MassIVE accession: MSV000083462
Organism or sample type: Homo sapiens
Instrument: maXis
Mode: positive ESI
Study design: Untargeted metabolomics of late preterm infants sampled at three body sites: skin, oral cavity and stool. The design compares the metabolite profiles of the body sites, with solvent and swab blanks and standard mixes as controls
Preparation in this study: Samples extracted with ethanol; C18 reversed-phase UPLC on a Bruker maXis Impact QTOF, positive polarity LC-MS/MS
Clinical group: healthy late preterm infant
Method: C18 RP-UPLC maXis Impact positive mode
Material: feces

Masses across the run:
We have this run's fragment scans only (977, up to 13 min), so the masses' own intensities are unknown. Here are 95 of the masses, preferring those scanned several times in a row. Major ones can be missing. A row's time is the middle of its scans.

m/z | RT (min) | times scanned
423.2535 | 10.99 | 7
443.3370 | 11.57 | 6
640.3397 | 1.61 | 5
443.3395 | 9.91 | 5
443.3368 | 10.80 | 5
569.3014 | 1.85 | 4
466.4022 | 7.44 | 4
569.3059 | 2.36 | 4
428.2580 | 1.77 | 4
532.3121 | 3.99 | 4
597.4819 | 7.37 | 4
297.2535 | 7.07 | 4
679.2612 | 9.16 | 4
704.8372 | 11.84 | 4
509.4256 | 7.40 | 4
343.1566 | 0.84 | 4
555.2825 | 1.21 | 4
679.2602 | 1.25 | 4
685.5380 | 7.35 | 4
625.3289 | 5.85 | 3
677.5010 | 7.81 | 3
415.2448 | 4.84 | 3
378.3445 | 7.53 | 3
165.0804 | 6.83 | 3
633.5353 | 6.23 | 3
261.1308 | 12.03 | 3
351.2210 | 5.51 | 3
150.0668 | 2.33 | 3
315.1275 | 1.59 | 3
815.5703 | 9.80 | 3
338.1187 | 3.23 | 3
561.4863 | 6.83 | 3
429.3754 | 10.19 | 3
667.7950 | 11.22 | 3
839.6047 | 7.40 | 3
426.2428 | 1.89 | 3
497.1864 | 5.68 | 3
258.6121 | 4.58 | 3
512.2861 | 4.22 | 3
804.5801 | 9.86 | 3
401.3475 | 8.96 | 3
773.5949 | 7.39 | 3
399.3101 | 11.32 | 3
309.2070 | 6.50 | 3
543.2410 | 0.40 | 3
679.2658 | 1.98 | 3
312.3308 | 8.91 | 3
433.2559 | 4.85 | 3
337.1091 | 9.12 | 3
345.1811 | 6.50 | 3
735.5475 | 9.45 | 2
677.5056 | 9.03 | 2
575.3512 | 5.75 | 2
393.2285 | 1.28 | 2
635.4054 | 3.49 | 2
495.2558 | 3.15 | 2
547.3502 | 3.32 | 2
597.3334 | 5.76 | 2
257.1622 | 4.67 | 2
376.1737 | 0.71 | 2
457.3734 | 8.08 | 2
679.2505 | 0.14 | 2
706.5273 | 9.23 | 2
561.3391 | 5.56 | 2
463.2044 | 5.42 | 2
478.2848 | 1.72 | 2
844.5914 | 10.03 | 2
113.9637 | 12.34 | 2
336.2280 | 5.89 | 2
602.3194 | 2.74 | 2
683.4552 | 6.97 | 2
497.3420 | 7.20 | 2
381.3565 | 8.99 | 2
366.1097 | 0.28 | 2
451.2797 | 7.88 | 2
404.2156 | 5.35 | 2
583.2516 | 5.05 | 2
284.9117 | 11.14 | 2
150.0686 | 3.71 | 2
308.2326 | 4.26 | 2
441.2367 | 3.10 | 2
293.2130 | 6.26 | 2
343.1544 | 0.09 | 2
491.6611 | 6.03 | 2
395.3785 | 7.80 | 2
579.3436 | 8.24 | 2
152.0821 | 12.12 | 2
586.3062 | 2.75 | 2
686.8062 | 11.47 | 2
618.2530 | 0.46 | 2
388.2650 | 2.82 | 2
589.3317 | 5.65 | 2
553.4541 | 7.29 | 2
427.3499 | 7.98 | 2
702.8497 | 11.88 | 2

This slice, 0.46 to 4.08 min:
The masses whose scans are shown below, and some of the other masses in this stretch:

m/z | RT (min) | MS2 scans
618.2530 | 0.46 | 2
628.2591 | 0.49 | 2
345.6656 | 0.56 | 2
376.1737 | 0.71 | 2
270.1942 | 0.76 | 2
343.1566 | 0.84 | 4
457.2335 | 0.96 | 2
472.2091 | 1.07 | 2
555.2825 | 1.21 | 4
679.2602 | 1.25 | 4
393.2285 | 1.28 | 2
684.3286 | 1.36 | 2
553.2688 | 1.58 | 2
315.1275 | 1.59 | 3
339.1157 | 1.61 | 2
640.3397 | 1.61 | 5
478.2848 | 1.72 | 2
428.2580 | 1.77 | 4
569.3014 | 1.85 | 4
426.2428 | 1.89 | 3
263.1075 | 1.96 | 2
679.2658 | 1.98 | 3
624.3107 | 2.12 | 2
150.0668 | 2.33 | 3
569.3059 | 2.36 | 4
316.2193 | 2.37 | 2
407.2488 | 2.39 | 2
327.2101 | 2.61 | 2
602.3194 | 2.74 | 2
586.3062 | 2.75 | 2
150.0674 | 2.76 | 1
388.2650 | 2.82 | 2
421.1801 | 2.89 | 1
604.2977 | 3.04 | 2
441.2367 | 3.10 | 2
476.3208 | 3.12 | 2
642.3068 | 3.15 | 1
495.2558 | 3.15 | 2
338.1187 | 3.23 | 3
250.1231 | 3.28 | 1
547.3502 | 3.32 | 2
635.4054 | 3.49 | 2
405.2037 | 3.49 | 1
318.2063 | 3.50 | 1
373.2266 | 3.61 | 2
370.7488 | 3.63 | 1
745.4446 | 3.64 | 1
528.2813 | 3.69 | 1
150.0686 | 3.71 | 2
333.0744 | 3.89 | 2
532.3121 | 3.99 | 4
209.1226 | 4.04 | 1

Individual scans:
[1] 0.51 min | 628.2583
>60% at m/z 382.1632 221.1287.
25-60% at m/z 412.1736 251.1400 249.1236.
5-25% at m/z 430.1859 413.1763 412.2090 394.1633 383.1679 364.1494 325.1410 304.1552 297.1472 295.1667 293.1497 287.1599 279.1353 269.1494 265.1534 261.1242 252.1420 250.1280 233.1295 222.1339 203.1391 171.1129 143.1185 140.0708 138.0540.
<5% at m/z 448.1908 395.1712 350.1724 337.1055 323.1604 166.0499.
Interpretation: Formula candidates: C24H42N3O16+ 0.12.

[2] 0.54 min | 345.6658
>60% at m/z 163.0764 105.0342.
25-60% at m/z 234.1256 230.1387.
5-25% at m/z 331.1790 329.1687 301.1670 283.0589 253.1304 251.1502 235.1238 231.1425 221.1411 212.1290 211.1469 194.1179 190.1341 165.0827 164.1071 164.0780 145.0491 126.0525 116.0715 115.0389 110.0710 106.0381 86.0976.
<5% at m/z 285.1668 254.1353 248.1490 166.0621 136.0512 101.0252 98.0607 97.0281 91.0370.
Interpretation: Small ions: 116.0715 C5H10NO2+, 86.0976 C5H12N+.

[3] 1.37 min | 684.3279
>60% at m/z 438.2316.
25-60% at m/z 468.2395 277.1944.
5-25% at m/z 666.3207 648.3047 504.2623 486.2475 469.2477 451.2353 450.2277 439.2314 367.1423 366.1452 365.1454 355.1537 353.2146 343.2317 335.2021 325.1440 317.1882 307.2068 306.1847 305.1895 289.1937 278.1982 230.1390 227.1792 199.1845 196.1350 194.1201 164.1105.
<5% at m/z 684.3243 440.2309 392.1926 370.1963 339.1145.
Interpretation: Losses from the precursor: C6H12O6 to 504.2623. Formula candidates: C33H50NO14+ 0.49; C44H46NO6+ 0.27; C39H46N3O8+ 0.15.

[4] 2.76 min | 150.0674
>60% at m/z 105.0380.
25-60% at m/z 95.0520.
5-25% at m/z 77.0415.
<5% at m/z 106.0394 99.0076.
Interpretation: C7H8N3O+; most likely C7H7N3O as [M+H]+. No structure assigned. Some main peaks are unassigned, so the spectrum may be mixed.

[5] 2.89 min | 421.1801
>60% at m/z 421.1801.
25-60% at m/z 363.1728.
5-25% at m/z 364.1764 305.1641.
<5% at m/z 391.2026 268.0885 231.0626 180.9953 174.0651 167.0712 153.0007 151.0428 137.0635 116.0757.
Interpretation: Formula candidates: C21H29N2O5S+ 0.12.

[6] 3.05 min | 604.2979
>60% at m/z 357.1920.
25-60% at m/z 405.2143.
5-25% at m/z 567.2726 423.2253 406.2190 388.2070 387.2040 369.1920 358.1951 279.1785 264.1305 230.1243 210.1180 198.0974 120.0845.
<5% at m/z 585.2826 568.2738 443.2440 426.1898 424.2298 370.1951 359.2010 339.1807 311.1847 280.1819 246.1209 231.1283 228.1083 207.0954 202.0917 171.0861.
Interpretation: Best ion formula, uncertain: C29H42N5O9+. A better scan would help confirm this.
Chance of each structure for C29H41N5O9 [M+H]+:
- 39% beta-casochemotide-1, CC(C)C(NC(=O)C1CCCN1C(=O)C(N)Cc1ccc(O)cc1)C(=O)NC(CCC(=O)O)C(=O)N1CCCC1C(=O)O
- 61% something else
Peaks:
- 198.0974 C6H16NO6+
- 207.0954 C14H11N2+
- 230.1243 C8H16N5O3+
- 264.1305 C8H18N5O5+
- 279.1785 C20H23O+

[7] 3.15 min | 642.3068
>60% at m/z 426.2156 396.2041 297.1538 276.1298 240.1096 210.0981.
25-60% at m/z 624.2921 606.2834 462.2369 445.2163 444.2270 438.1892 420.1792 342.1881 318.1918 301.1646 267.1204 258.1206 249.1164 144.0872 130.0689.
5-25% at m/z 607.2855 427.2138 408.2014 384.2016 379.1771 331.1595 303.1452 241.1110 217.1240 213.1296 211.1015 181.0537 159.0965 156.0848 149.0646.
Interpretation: Best ion formula, uncertain: C38H44NO8+. Another ion of the same compound would help confirm this.
Peaks:
- 210.0981 C7H16NO6+
- 213.1296 C15H17O+
- 217.1240 C14H17O2+
- 240.1096 C8H18NO7+
- 258.1206 C8H20NO8+
- 267.1204 C21H15+
- 301.1646 C15H25O6+
- 303.1452 C14H23O7+
- 318.1918 C15H28NO6+
- 342.1881 C24H24NO+
- 379.1771 C20H27O7+
- 396.2041 C20H30NO7+
- 426.2156 C21H32NO8+
- 427.2138 C25H31O6+
- 438.1892 C25H28NO6+
- 445.2163 C32H29O2+ (C6H15NO6 lost)
- 606.2834 C38H40NO6+ (2 H2O lost)

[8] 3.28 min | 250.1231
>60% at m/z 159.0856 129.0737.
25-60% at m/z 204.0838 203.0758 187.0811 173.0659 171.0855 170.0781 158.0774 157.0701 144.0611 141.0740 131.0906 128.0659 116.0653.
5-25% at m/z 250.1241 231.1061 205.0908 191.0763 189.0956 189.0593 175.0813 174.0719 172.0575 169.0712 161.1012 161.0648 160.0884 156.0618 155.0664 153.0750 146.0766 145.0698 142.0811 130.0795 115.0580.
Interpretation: Losses from the precursor: C2H6O to 204.0838. Formula candidates: C9H20N3O3S+ 0.08.

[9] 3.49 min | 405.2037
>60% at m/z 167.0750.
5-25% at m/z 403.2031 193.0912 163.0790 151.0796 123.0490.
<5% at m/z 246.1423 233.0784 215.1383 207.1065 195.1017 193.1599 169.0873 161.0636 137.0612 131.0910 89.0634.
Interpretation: Best ion formula, uncertain: C21H29N2O6+. Another ion of the same compound would help confirm this.
Peaks:
- 137.0612 C8H9O2+
- 195.1017 C11H15O3+
- 215.1383 C10H19N2O3+ (C11H10O3 lost)

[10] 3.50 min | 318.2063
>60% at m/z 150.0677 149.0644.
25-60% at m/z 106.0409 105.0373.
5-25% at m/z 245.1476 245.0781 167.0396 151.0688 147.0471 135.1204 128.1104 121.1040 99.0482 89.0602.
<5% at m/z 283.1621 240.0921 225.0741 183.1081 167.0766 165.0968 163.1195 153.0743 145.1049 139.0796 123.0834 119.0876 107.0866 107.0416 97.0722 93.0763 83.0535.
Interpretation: Ion formula C19H28NO3+; adduct and structure open. Some main peaks are unassigned, so the spectrum may be mixed.

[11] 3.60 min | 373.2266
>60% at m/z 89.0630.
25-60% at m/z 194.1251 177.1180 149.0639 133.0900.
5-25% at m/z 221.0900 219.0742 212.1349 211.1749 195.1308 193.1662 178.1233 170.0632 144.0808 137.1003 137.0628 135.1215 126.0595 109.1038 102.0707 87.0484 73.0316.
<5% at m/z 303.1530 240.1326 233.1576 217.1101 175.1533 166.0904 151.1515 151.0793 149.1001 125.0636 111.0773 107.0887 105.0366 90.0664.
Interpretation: Best ion formula, uncertain: C19H33O7+. Some main peaks are unassigned, so the spectrum may be mixed.

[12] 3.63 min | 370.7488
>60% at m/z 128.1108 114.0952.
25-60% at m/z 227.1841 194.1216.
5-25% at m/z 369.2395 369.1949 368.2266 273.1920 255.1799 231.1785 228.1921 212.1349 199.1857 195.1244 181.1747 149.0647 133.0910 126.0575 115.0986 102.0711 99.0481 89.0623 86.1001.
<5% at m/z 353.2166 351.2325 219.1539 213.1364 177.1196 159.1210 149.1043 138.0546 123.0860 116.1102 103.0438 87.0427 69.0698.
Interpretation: Small ions: 126.0575 C6H8NO2+, 89.0623 C4H9O2+.

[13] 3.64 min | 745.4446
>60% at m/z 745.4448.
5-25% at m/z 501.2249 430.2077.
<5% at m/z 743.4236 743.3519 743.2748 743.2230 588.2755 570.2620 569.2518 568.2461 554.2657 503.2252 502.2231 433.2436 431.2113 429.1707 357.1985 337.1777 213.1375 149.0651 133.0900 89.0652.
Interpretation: Best ion formula, uncertain: C38H65O14+. Another ion of the same compound would help confirm this.
Peaks:
- 433.2436 C21H37O9+
- 501.2249 C20H37O14+
- 745.4448 C38H65O14+ precursor

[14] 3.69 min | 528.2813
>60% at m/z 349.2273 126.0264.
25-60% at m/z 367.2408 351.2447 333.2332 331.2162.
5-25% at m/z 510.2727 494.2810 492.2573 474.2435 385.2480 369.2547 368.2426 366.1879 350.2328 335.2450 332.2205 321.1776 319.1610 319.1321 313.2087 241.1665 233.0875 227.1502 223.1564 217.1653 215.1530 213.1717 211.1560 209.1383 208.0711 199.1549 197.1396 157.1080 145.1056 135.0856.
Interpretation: No confident match or formula.

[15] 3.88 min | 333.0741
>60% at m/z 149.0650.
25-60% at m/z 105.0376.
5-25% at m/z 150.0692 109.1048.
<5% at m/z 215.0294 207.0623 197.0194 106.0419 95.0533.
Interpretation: Formula candidates: C16H17N2O2S2+ 0.14; C12H17N2O7S+ 0.14.

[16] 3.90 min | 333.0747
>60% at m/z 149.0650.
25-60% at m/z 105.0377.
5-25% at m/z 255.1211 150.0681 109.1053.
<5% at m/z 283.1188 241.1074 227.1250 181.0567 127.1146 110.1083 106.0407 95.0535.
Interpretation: Formula candidates: C12H17N2O7S+ 0.10.

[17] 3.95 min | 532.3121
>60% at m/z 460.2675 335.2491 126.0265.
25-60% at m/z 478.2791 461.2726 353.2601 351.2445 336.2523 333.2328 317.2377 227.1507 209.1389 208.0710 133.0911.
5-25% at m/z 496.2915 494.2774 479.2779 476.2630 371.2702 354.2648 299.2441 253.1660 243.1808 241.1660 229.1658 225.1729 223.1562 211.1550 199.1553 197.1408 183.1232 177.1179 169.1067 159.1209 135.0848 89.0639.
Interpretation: Losses from the precursor: 2 H2O to 496.2915, 3 H2O to 478.2791.

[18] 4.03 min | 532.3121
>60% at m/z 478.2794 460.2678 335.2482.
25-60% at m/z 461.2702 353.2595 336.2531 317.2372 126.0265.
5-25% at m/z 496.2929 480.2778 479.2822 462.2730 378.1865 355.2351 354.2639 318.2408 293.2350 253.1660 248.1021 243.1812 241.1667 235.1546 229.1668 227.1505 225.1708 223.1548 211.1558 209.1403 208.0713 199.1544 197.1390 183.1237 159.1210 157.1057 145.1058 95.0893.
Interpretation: Losses from the precursor: 2 H2O to 496.2929, 3 H2O to 478.2794.

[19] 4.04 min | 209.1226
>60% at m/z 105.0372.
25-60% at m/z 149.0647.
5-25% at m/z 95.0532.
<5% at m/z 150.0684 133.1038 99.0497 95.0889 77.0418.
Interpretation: Formula candidates: C9H21O3S+ 0.14.

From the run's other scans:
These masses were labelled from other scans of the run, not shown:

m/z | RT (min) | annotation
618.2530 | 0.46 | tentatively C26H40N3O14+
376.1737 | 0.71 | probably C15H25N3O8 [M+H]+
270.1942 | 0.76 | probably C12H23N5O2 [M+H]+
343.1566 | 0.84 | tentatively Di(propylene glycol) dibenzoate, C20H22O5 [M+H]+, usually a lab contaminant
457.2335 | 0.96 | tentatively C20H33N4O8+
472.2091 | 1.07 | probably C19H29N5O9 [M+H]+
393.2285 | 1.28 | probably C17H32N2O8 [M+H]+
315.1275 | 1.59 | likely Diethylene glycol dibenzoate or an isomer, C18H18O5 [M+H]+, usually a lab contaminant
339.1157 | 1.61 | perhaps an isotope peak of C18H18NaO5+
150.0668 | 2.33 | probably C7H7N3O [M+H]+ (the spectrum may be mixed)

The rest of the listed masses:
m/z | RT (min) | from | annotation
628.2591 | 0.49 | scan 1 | no label
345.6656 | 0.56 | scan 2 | no label
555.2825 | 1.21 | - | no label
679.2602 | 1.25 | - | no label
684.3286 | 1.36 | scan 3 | no label
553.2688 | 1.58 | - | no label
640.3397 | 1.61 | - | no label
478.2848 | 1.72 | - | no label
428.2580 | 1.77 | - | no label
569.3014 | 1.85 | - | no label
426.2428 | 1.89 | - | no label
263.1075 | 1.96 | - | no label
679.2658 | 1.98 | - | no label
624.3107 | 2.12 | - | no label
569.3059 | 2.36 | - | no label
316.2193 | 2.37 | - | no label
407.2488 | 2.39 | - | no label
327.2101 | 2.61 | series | likely an ethoxylated polymer, one of a series with steps of C2H4O
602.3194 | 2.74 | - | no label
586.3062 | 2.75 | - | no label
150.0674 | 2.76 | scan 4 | probably C7H7N3O [M+H]+ (the spectrum may be mixed)
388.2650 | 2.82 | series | likely an ethoxylated polymer, one of a series with steps of C2H4O
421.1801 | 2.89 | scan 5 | no label
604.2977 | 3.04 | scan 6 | tentatively C29H42N5O9+
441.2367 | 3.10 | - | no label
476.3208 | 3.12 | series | likely an ethoxylated polymer, one of a series with steps of C2H4O
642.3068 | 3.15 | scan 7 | tentatively C38H44NO8+
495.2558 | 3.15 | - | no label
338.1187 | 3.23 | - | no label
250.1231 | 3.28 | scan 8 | no label
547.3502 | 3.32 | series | likely an ethoxylated polymer, one of a series with steps of C2H4O
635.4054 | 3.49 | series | likely an ethoxylated polymer, one of a series with steps of C2H4O
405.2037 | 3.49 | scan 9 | tentatively C21H29N2O6+
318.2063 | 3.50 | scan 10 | probably C19H28NO3+ (the spectrum may be mixed)
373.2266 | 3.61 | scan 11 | tentatively C19H33O7+ (the spectrum may be mixed)
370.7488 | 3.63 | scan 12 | no label
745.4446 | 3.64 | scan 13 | tentatively C38H65O14+
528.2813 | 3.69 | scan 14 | no label
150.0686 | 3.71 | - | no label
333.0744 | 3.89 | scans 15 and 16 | no label
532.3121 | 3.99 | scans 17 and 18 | no label
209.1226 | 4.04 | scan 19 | no label